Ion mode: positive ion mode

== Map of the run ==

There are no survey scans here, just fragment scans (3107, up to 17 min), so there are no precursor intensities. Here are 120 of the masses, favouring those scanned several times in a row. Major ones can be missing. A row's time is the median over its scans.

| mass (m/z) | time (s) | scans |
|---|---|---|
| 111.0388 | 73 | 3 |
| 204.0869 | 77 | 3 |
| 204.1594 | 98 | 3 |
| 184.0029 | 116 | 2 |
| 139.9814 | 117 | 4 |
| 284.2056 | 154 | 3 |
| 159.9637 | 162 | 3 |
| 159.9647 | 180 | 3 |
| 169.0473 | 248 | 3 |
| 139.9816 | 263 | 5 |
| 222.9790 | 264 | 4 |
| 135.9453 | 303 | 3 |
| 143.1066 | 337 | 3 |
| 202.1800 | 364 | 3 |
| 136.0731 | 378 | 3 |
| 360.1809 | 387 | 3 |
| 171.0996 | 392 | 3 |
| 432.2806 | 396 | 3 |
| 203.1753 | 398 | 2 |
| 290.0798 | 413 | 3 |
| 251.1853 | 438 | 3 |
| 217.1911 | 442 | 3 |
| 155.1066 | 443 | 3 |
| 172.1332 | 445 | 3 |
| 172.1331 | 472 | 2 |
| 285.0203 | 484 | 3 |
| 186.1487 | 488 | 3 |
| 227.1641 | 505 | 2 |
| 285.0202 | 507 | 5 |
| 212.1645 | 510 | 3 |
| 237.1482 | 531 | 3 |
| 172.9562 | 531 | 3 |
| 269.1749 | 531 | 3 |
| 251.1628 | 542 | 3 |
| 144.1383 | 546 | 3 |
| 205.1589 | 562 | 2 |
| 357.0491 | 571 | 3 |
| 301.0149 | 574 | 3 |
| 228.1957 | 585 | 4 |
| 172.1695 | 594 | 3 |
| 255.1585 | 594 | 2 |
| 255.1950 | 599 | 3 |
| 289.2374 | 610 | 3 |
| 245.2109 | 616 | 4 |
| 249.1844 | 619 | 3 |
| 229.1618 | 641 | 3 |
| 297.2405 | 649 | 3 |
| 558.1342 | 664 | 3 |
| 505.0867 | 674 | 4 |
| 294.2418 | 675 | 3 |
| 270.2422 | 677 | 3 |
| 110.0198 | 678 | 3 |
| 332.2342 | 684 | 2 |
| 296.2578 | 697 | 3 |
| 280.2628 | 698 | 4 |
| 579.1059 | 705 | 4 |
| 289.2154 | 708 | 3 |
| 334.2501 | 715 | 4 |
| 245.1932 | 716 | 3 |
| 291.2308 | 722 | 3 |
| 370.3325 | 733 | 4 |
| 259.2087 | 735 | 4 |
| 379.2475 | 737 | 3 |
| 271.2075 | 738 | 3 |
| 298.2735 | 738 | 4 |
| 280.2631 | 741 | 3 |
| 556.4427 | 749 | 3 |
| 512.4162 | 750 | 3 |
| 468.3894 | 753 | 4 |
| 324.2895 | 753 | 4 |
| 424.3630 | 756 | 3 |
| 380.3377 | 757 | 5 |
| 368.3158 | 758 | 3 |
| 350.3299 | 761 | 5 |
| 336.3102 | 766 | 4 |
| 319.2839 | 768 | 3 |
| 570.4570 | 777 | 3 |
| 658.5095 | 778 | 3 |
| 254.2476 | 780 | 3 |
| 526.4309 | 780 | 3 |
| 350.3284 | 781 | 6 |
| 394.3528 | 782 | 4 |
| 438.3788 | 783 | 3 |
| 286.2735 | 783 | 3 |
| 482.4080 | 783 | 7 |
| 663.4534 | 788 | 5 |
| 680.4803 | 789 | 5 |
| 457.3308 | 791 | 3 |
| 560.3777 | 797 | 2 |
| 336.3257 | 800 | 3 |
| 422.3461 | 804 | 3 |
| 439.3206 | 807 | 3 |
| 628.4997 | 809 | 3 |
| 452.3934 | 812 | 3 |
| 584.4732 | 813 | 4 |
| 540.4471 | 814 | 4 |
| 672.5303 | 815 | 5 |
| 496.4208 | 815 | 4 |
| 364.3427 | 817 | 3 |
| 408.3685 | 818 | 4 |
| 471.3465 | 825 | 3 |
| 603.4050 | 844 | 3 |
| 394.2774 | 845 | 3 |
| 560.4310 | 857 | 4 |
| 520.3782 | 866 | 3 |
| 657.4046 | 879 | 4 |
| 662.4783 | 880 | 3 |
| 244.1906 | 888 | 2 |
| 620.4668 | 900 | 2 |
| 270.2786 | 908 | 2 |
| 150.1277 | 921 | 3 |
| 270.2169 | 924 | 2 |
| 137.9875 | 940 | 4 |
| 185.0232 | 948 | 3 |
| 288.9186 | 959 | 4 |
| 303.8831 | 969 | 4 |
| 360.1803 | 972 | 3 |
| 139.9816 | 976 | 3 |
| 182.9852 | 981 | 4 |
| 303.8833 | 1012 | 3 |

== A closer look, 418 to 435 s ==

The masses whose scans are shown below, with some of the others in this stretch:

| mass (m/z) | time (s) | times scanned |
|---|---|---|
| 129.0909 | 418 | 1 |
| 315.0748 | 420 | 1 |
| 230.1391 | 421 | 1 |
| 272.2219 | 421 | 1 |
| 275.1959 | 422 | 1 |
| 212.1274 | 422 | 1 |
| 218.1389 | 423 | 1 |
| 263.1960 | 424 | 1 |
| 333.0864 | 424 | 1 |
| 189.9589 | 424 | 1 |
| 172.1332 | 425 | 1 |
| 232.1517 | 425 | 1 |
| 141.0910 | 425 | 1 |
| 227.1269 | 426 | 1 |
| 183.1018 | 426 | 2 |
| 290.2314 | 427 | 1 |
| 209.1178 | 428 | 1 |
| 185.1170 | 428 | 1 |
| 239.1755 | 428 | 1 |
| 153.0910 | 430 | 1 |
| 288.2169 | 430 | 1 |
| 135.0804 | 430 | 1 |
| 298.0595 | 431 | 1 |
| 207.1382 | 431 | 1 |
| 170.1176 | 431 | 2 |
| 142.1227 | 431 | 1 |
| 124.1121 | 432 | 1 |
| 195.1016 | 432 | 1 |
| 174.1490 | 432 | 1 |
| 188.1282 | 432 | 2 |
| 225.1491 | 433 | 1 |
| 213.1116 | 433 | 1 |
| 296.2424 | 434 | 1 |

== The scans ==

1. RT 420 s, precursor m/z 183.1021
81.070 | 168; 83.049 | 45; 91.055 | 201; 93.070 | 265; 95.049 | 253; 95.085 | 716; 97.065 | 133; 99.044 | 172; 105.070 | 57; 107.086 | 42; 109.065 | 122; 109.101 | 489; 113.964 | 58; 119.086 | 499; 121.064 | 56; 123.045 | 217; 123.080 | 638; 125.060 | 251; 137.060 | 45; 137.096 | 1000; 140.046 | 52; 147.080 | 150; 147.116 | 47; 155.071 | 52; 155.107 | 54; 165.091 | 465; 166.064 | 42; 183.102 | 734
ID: Composition C10H15O3+; not identified further.

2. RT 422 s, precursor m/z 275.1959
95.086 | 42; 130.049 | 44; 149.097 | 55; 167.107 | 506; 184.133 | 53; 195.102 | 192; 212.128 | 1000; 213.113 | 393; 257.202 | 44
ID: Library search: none. Candidate ion formulas, none certain: C13H27N2O4+, score 0.41.

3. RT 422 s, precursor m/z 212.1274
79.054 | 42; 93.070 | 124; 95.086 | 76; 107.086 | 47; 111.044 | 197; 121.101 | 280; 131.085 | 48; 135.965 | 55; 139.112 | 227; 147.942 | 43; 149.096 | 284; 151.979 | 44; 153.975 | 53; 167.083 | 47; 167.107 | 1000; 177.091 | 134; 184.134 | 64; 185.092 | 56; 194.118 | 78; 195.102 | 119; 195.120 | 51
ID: Assigned ions: 167.107 C10H15O2+, 149.096 C10H13O+, 121.101 C9H13+. Composition C11H18NO3+; not identified further.

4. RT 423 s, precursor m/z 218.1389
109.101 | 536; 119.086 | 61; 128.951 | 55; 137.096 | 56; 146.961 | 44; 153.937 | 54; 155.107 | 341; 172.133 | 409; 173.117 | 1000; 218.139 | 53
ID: Composition C10H20NO4+; not identified further.

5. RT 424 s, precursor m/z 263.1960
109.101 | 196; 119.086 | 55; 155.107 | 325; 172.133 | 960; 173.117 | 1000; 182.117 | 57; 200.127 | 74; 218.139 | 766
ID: Tentative composition C12H27N2O4+.

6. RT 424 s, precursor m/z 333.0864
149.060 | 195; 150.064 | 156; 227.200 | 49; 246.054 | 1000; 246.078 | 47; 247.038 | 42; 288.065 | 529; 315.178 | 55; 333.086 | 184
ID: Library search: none. Candidate ion formulas, none certain: C19H13N2O4+, score 0.62; C11H17N4O6S+, score 0.38. The first would be C19H12N2O4 as [M+H]+. Mass differences fit CH3NO to 288.065.

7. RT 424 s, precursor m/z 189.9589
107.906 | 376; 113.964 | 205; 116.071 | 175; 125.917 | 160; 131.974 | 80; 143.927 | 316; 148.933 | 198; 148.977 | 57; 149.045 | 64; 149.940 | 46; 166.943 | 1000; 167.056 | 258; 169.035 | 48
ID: Reads as inorganic or metal-containing ion.

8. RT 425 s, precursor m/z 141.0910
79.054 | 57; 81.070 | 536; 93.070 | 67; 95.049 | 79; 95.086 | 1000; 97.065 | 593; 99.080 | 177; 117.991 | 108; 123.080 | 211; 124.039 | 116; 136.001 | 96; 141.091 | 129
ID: Composition C8H13O2+; not identified further.
Ranked candidates:
3-(oxan-2-yl)propanoic acid, O=C(O)CCC1CCCCO1 as [M+H-H2O]+, p=0.11
Dimedone, CC1(C)CC(=O)CC(=O)C1 as [M+H]+, p=0.10
5-(1-hydroxy-2-methylpropyl)oxolan-2-one, CC(C)C(O)C1CCC(=O)O1 as [M+H-H2O]+, p=0.06
something else, p=0.73

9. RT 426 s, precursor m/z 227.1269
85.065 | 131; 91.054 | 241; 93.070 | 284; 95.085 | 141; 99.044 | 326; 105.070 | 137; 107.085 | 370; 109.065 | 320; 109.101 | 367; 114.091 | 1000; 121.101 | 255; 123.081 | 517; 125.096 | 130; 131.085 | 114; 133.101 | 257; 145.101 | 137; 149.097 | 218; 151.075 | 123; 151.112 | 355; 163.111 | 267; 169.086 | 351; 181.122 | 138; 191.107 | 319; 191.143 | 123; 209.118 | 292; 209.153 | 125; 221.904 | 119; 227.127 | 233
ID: Likely formula C12H18O4 ([M+H]+, ion C12H19O4+).

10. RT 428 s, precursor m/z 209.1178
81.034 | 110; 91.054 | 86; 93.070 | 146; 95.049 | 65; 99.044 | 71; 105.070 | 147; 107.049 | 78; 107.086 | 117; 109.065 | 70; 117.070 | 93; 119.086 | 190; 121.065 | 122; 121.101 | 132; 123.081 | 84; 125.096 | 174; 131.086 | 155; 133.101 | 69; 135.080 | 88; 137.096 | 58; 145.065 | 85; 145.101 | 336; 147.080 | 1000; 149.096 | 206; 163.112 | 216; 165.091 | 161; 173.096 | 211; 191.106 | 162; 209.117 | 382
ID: Fragment formulas: 147.080 C10H11O+, 145.101 C11H13+. Composition C12H17O3+; not identified further.

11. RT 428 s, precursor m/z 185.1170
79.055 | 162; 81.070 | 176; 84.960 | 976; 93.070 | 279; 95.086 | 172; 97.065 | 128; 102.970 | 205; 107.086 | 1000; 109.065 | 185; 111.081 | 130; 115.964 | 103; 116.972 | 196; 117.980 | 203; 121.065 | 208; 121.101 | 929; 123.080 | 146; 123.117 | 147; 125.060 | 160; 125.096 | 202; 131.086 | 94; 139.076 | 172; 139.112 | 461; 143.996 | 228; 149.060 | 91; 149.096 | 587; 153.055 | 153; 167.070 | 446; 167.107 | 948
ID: Likely formula C10H16O3 ([M+H]+, ion C10H17O3+).
Ranked candidates for C10H16O3 [M+H]+:
CC(=O)CCCCC1CCC(=O)O1 (in silico), p=0.08
3-isopropenyl-6-oxoheptanoic acid, C=C(C)C(CCC(C)=O)CC(=O)O, p=0.08
something else, p=0.84

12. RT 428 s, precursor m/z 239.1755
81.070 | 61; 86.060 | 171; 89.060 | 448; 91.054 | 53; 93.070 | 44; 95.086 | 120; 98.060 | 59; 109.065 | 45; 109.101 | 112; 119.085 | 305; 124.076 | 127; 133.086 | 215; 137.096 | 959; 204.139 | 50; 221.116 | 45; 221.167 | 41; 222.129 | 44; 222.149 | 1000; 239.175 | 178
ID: Assigned ions: 222.149 C13H20NO2+, 137.096 C9H13O+. Composition C13H23N2O2+; not identified further.

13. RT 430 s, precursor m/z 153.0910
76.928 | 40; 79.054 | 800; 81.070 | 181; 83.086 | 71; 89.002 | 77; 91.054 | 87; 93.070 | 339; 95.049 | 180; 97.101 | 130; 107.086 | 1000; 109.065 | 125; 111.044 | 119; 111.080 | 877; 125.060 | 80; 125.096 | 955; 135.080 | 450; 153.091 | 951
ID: Composition C9H13O2+; not identified further. May be an in-source fragment.

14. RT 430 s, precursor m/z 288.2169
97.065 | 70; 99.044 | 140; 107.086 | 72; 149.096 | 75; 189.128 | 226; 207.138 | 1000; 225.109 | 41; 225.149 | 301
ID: Composition C15H30NO4+; not identified further.

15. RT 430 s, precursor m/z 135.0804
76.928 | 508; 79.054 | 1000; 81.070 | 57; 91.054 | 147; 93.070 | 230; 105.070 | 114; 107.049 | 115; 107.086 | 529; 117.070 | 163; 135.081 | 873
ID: Fragments: 117.070 C9H9+, 107.086 C8H11+, 107.049 C7H7O+, 93.070 C7H9+, 91.054 C7H7+, 79.054 C6H7+. Composition C9H11O+; not identified further.

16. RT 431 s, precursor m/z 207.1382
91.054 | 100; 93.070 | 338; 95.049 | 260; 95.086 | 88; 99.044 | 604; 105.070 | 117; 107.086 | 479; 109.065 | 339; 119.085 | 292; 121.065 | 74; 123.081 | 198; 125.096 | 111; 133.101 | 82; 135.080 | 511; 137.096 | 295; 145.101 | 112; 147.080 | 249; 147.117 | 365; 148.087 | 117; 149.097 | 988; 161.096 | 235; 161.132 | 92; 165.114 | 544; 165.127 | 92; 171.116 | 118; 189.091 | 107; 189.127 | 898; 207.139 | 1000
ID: Composition C13H19O2+; not identified further.

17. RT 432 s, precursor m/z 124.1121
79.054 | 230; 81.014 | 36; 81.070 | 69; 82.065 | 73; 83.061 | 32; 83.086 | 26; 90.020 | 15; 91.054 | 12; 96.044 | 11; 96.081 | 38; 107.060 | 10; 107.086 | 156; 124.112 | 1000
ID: Peaks explained: 107.086 C8H11+, 79.054 C6H7+. Composition C8H14N+; not identified further.

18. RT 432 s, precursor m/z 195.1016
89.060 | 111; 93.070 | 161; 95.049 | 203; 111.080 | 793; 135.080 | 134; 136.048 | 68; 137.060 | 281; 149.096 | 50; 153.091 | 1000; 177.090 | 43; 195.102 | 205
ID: Composition C11H15O3+; not identified further.

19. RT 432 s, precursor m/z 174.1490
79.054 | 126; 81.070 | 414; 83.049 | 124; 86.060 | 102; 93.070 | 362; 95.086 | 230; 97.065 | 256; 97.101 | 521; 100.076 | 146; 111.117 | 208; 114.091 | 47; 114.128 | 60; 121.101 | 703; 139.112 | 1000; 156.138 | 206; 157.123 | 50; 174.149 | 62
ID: Composition C9H20NO2+; not identified further. Likely class: Fatty Acyls.

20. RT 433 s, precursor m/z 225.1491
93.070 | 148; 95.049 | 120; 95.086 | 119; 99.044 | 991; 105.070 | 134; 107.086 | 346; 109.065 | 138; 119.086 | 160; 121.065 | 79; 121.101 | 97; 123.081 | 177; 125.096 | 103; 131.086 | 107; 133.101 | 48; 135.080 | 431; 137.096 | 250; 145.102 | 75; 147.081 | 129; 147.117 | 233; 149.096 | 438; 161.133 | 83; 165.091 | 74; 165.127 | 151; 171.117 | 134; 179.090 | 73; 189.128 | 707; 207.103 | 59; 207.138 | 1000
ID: Assigned product ions: 207.138 C13H19O2+, 189.128 C13H17O+, 149.096 C10H13O+, 99.044 C5H7O2+. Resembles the [M+H]+ spectrum of 7-methylidene-10-oxo-4-propan-2-ylundec-5-enoic acid (C=C(C=CC(CCC(=O)O)C(C)C)CCC(C)=O, m/z 253.1798); the precursor differs by -C2H4. Ion C13H21O3+, neutral C13H20O3. Treat the relationship as a lead only.

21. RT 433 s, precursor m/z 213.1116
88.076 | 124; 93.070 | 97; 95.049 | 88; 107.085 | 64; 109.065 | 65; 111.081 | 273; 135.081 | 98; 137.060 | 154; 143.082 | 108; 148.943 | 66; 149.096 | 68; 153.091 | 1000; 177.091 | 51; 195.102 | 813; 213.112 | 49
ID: Tentative composition C11H17O4+. This ion alone may not settle the call.

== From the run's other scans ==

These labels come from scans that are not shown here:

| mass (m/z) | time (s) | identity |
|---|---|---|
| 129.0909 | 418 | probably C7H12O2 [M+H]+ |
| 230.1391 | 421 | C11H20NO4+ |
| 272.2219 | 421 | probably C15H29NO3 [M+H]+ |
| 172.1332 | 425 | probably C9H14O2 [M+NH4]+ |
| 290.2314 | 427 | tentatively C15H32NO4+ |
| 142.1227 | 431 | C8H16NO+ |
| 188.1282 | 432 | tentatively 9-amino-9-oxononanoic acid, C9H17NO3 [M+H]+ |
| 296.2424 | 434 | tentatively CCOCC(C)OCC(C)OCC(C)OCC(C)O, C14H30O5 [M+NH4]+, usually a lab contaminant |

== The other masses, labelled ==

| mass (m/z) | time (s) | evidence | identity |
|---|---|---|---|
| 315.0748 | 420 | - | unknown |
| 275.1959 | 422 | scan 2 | unknown |
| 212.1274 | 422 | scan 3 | C11H18NO3+ |
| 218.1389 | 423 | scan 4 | C10H20NO4+ |
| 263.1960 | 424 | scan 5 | tentatively C12H27N2O4+ |
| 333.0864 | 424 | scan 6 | unknown |
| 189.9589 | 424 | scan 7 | probably an inorganic or metal-containing ion |
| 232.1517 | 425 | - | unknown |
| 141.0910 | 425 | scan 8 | C8H13O2+ |
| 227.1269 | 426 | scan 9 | probably C12H18O4 [M+H]+ |
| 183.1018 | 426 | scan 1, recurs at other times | C10H15O3+ (perhaps background, or a peak's tail) |
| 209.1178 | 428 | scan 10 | C12H17O3+ |
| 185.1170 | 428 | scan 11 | probably C10H16O3 [M+H]+ |
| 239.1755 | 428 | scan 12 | C13H23N2O2+ |
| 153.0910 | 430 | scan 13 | C9H13O2+ |
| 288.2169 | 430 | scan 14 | C15H30NO4+ |
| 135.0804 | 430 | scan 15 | C9H11O+ |
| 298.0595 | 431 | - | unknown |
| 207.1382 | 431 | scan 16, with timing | probably [M+H-H2O]+ of the molecule that gives 225.1491 (C13H20O3) |
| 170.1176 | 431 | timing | probably [M+H-H2O]+ of the molecule that gives 188.1282 (tentatively 9-amino-9-oxononanoic acid) |
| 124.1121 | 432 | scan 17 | C8H14N+ |
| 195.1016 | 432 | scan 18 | C11H15O3+ |
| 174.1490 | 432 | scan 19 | C9H20NO2+ |
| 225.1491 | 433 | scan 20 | probably C13H20O3 [M+H]+ |
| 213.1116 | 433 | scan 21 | tentatively C11H17O4+ |

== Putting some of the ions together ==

- At 432 s, 2 masses probably come from one molecule, tentatively 9-amino-9-oxononanoic acid (C9H17NO3): 188.1282 [M+H]+ and 170.1176 [M+H-H2O]+.
- At 433 s, 2 masses probably come from one molecule, C13H20O3: 225.1491 [M+H]+ and 207.1382 [M+H-H2O]+.